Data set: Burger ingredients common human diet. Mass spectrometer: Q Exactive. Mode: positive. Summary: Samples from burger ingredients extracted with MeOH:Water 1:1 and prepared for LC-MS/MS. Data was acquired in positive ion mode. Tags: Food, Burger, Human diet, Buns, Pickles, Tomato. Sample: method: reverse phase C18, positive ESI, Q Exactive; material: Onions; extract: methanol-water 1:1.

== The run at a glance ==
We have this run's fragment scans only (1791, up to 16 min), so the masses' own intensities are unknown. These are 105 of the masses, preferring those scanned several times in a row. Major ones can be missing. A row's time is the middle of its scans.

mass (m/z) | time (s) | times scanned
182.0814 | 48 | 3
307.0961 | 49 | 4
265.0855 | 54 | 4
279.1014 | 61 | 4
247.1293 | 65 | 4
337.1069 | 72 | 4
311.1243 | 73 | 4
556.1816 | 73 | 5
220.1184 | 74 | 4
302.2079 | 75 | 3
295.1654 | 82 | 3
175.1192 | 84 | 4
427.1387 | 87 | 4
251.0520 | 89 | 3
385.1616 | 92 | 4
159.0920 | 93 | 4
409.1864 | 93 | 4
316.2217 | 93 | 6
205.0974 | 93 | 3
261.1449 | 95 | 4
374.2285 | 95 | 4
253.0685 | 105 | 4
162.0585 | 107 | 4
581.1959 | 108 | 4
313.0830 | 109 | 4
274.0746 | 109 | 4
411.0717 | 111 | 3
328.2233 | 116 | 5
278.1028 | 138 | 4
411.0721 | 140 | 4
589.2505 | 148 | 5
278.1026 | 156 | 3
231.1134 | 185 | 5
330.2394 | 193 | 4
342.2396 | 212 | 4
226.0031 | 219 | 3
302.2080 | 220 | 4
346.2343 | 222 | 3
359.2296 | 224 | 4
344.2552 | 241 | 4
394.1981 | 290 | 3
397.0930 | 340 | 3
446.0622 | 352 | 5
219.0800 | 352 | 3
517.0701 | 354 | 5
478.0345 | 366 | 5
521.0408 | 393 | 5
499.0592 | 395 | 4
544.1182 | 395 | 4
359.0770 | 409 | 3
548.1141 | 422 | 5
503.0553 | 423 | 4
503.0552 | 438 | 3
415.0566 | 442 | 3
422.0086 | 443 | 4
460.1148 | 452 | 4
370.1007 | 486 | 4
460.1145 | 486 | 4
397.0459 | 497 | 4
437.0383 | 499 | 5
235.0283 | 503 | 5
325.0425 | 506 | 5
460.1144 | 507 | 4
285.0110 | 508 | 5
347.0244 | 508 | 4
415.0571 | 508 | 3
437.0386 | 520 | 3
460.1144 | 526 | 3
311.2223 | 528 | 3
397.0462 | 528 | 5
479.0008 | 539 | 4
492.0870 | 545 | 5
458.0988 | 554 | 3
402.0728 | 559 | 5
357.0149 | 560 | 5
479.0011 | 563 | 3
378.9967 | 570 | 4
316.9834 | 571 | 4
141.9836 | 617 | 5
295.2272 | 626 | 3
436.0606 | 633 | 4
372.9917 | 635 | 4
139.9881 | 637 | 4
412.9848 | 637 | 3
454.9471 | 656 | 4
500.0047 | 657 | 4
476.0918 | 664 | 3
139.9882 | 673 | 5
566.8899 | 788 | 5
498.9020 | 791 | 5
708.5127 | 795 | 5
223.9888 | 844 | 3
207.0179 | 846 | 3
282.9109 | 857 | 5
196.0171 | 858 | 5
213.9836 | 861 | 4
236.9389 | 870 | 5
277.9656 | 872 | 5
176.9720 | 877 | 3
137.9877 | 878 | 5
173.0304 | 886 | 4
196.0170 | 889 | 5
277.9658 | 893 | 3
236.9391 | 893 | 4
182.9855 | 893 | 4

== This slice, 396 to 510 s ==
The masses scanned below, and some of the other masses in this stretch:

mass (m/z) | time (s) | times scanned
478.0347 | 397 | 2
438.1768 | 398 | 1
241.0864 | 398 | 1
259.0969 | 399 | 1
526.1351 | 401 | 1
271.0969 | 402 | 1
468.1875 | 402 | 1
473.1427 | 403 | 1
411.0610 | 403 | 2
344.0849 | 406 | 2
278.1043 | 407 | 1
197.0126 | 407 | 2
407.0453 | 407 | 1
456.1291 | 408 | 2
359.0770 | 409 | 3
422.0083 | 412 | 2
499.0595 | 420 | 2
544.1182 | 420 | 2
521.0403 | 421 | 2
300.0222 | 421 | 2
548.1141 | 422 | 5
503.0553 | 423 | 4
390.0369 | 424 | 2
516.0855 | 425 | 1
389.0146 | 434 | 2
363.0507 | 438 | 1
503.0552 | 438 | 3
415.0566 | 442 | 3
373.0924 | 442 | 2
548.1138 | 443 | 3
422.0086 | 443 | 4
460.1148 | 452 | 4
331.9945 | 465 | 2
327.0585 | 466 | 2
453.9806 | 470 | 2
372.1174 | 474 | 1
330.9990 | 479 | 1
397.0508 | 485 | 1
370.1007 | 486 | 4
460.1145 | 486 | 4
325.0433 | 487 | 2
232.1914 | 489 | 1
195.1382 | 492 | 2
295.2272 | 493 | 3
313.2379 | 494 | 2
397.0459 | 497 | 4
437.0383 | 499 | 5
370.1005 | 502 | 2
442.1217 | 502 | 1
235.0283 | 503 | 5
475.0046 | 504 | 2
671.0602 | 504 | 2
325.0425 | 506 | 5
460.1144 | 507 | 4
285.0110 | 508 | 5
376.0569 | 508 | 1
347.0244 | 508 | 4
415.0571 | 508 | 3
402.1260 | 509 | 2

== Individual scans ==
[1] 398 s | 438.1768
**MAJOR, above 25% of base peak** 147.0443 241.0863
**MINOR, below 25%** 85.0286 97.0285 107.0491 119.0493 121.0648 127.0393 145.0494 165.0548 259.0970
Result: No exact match. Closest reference: 2-Hydroxy-4-(2-hydroxyethyl)phenyl-beta-D-glucopyranoside, OCCc1ccc(OC2OC(CO)C(O)C(O)C2O)c(O)c1 ([M+NH4]+ 334.1496), shifted by +104.0262 (+C7H4O). That gives C21H24O9 ([M+NH4]+). Treat the relationship as a lead only.
Peaks:
- 259.0970: C15H15O4+
- 241.0863: C15H13O3+
- 165.0548: C9H9O3+
- 147.0443: C9H7O2+
- 145.0494: C6H9O4+
- 127.0393: C6H7O3+
- 119.0493: C8H7O+
- 97.0285: C5H5O2+
- 85.0286: C4H5O2+

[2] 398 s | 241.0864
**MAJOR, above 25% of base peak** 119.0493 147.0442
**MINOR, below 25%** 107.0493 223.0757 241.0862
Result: Composition C15H13O3+; not identified further. Estimated probability 1.00.
Peaks:
- 241.0862: precursor
- 147.0442: C9H7O2+ loss of C6H6O
- 119.0493: C8H7O+
- 107.0493: C7H7O+

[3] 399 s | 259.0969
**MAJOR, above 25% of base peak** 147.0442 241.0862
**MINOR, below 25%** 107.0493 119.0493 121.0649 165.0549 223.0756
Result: Composition C15H15O4+; not identified further. Estimated probability 1.00. Class: Stilbenes.
Peaks:
- 241.0862: C15H13O3+ loss of H2O
- 165.0549: C9H9O3+ loss of C6H6O
- 147.0442: C9H7O2+
- 121.0649: C8H9O+
- 119.0493: C8H7O+
- 107.0493: C7H7O+

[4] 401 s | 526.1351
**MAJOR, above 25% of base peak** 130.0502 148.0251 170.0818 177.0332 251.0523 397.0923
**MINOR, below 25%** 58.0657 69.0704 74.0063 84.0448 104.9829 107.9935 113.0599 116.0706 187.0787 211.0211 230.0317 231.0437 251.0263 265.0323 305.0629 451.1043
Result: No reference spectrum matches. No confident formula. Neutral losses: C5H7NO3 to 397.0923. Low-mass fragments fit 170.0818 C8H12NO3+, 130.0502 C5H8NO3+, 116.0706 C5H10NO2+, 113.0599 C6H9O2+, 84.0448 C4H6NO+, 69.0704 C5H9+, 58.0657 C3H8N+.

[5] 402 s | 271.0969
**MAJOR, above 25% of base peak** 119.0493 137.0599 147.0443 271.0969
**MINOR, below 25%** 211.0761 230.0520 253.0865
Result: Composition C16H15O4+; not identified further. Estimated probability 1.00.
Peaks:
- 271.0969: precursor
- 253.0865: C16H13O3+ loss of H2O
- 147.0443: C9H7O2+
- 137.0599: C8H9O2+
- 119.0493: C8H7O+

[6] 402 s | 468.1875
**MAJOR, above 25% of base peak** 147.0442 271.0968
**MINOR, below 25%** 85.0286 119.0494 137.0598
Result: C22H30NO10+; most likely C22H26O10 as [M+NH4]+. No structure assigned. Estimated probability 0.96.
Candidates for C22H26O10 [M+NH4]+, with the chance of each:
- COc1cc(CCc2cccc(O)c2C(=O)O)ccc1OC1OC(CO)C(O)C(O)C1O (in silico) (0.10)
- COc1cc(CCc2cccc(OC3OC(CO)C(O)C(O)C3O)c2C(=O)O)ccc1O (in silico) (0.07)
- not listed (0.83)
Peaks:
- 271.0968: C16H15O4+
- 147.0442: C9H7O2+
- 137.0598: C8H9O2+
- 119.0494: C8H7O+
- 85.0286: C4H5O2+

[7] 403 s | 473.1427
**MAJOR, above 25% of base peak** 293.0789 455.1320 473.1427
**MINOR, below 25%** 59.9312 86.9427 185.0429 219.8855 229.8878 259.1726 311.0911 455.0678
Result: Appears at about the same time as scan 6, and the two masses fit one molecule, C22H26O10, as [M+NH4]+ there and [M+Na]+ here. So this ion is probably C22H26NaO10+.
Peaks:
- 473.1427: precursor
- 455.1320: C22H24NaO9+ loss of H2O
- 311.0911: C18H15O5+
- 293.0789: C16H14NaO4+
- 185.0429: C6H10NaO5+

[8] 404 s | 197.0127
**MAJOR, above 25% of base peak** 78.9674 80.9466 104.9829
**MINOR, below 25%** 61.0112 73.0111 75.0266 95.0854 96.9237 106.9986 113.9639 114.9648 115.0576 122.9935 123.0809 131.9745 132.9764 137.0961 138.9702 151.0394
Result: Ion formula probably C6H13OS3+. Estimated probability 0.87.
Candidates for C6H12OS3 [M+H]+, with the chance of each:
- C=CC[S+]([O-])C(CS)CS (in silico) (0.09)
- CC=CSSSCC(C)O (in silico) (0.03)
- not listed (0.88)
Peaks:
- 138.9702: C3H7S3+ loss of C3H6O
- 122.9935: C3H7OS2+ loss of C3H6S
- 115.0576: C6H11S+ loss of H2OS2
- 104.9829: C3H5S2+ loss of C3H8OS
- 80.9466: HOS2+
- 78.9674: CH3S2+
- 75.0266: C3H7S+
- 73.0111: C3H5S+
- 61.0112: C2H5S+

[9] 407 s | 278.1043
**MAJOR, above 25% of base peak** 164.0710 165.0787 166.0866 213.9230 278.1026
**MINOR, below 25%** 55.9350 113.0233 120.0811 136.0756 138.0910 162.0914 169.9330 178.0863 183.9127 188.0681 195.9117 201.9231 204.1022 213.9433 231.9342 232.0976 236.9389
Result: C14H16NO5+; most likely C14H15NO5 as [M+H]+. No structure assigned. Estimated probability 0.72.
Peaks:
- 278.1026: precursor
- 232.0976: C13H14NO3+ loss of CH2O2
- 204.1022: C12H14NO2+ loss of C2H2O3
- 178.0863: C10H12NO2+
- 166.0866: C9H12NO2+
- 165.0787: C9H11NO2+•
- 164.0710: C9H10NO2+
- 162.0914: C10H12NO+
- 138.0910: C8H12NO+
- 136.0756: C8H10NO+
- 120.0811: C8H10N+
- 113.0233: C5H5O3+

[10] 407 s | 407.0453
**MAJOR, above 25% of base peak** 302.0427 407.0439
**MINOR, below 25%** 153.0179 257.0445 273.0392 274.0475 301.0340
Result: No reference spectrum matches. No confident formula.

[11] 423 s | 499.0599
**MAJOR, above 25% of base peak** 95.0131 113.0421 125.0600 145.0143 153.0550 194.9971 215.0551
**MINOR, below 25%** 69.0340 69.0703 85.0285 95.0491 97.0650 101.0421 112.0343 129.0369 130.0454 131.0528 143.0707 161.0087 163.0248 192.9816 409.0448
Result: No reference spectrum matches. No confident formula. Low-mass fragments fit 153.0550 C8H9O3+, 143.0707 C7H11O3+, 125.0600 C7H9O2+, 97.0650 C6H9O+, 95.0491 C6H7O+, 95.0131 C5H3O2+, 85.0285 C4H5O2+, 69.0703 C5H9+, 69.0340 C4H5O+.

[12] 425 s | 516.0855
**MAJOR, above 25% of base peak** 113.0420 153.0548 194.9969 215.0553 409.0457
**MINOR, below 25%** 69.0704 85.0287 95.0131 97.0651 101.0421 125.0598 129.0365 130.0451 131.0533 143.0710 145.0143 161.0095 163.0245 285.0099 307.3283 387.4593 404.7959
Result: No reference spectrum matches. No confident formula. Low-mass fragments fit 153.0548 C8H9O3+, 143.0710 C7H11O3+, 125.0598 C7H9O2+, 97.0651 C6H9O+, 95.0131 C5H3O2+, 85.0287 C4H5O2+, 69.0704 C5H9+.

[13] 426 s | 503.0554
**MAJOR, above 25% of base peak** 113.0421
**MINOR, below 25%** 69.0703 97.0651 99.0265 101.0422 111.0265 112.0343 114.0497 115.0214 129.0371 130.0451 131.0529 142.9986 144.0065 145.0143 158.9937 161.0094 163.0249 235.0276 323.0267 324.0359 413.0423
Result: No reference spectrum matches. No confident formula. Low-mass fragments fit 97.0651 C6H9O+, 69.0703 C5H9+.

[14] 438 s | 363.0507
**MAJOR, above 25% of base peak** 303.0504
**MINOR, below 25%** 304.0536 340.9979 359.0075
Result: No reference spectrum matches. Candidate ion formulas, none certain: C20H11O7+, score 0.44; C12H15N2O9S+, score 0.10.

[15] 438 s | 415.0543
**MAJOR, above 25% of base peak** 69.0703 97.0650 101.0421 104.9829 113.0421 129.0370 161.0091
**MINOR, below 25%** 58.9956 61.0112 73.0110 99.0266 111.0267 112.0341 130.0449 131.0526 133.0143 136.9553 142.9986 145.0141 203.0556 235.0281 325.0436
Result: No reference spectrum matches. No confident formula. Low-mass fragments fit 97.0650 C6H9O+, 69.0703 C5H9+.

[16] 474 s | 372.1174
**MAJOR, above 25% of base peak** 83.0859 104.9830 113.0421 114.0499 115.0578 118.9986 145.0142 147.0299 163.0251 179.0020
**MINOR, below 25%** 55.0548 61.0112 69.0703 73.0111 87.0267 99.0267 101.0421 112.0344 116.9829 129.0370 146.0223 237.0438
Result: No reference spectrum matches. No confident formula. Low-mass fragments fit 83.0859 C6H11+, 55.0548 C4H7+.

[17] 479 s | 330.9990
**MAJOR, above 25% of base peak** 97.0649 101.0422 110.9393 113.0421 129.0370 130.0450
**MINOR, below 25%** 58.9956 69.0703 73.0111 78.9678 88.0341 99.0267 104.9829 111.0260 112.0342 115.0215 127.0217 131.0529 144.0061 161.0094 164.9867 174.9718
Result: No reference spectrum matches. No confident formula. Low-mass fragments fit 97.0649 C6H9O+, 69.0703 C5H9+.

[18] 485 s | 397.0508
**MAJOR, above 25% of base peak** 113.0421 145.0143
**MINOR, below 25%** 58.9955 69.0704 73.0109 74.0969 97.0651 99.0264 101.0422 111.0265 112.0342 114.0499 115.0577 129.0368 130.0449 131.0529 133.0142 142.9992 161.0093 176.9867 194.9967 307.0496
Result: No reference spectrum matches. Candidate ion formulas, none certain: C14H18N2NaO6S2+, score 0.20. Low-mass fragments fit 97.0651 C6H9O+, 74.0969 C4H12N+, 69.0704 C5H9+.

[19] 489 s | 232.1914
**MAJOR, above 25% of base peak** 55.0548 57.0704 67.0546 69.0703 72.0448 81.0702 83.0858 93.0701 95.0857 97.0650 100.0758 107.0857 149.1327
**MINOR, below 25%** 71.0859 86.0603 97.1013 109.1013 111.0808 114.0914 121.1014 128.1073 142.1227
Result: C12H26NO3+; most likely C12H25NO3 as [M+H]+. No structure assigned. Estimated probability 0.81.
Peaks:
- 149.1327: C11H17+
- 142.1227: C8H16NO+ loss of C4H10O2
- 128.1073: C7H14NO+
- 121.1014: C9H13+
- 114.0914: C6H12NO+
- 111.0808: C7H11O+
- 109.1013: C8H13+
- 107.0857: C8H11+
- 100.0758: C5H10NO+
- 97.1013: C7H13+
- 97.0650: C6H9O+
- 95.0857: C7H11+
- 93.0701: C7H9+
- 86.0603: C4H8NO+
- 83.0858: C6H11+
- 81.0702: C6H9+
- 72.0448: C3H6NO+
- 71.0859: C5H11+
- 69.0703: C5H9+
- 67.0546: C5H7+
- 57.0704: C4H9+
- 55.0548: C4H7+

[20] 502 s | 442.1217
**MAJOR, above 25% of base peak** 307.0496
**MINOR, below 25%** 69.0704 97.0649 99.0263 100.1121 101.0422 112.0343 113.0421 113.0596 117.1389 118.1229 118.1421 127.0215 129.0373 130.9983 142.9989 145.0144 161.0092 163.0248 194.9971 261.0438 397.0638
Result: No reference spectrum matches. Candidate ion formulas, none certain: C17H24N5O5S2+, score 0.37. Neutral losses: C2H7N to 397.0638. Low-mass fragments fit 117.1389 C6H17N2+, 113.0596 C6H9O2+, 97.0649 C6H9O+, 69.0704 C5H9+.

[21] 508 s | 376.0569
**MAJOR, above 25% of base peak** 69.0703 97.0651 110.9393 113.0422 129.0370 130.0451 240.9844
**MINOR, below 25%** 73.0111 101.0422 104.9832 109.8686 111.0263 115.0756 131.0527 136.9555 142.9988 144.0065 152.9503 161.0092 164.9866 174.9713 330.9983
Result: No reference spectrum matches. No confident formula. Neutral losses: C2H7N to 330.9983. Low-mass fragments fit 115.0756 C6H11O2+, 97.0651 C6H9O+, 69.0703 C5H9+.

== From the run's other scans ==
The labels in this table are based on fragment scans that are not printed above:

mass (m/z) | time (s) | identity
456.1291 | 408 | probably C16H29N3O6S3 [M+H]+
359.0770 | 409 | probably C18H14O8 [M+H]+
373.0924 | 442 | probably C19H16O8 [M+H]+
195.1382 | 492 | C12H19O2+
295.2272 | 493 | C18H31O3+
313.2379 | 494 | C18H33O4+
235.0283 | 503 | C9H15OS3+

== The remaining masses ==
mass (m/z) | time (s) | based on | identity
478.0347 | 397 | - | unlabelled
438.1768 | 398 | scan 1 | probably C21H24O9 [M+NH4]+
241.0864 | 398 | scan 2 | C15H13O3+
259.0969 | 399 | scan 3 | C15H15O4+
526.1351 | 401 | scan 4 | unlabelled
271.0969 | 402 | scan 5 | C16H15O4+
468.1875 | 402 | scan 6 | probably C22H26O10 [M+NH4]+
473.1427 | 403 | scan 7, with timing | probably [M+Na]+ of the molecule that gives 468.1875 (C22H26O10)
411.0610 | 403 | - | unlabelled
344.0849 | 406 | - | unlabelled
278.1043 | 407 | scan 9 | probably C14H15NO5 [M+H]+
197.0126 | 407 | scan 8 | tentatively C6H13OS3+
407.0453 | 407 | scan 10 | unlabelled
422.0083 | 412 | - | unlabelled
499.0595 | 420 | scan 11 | unlabelled
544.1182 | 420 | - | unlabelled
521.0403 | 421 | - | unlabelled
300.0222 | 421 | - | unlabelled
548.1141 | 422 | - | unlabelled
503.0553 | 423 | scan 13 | unlabelled
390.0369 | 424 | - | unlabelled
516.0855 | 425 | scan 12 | unlabelled
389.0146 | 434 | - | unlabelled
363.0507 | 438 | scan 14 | unlabelled
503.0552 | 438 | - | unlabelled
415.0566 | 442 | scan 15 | unlabelled
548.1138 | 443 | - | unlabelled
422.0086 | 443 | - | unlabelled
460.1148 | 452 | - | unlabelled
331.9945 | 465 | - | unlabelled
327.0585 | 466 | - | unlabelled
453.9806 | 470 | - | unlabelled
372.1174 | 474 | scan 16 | unlabelled
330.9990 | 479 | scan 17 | unlabelled
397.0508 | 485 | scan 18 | unlabelled
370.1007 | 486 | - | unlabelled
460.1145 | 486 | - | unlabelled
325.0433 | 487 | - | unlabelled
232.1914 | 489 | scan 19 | probably C12H25NO3 [M+H]+
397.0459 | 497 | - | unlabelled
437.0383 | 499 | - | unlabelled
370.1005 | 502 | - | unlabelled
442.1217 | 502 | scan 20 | unlabelled
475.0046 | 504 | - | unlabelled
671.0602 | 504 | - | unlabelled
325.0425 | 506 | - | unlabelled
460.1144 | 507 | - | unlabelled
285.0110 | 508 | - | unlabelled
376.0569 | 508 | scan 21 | unlabelled
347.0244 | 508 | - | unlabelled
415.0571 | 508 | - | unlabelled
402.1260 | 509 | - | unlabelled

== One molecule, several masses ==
- At 402 s, 2 masses probably come from one molecule, C22H26O10: 468.1875 [M+NH4]+ and 473.1427 [M+Na]+.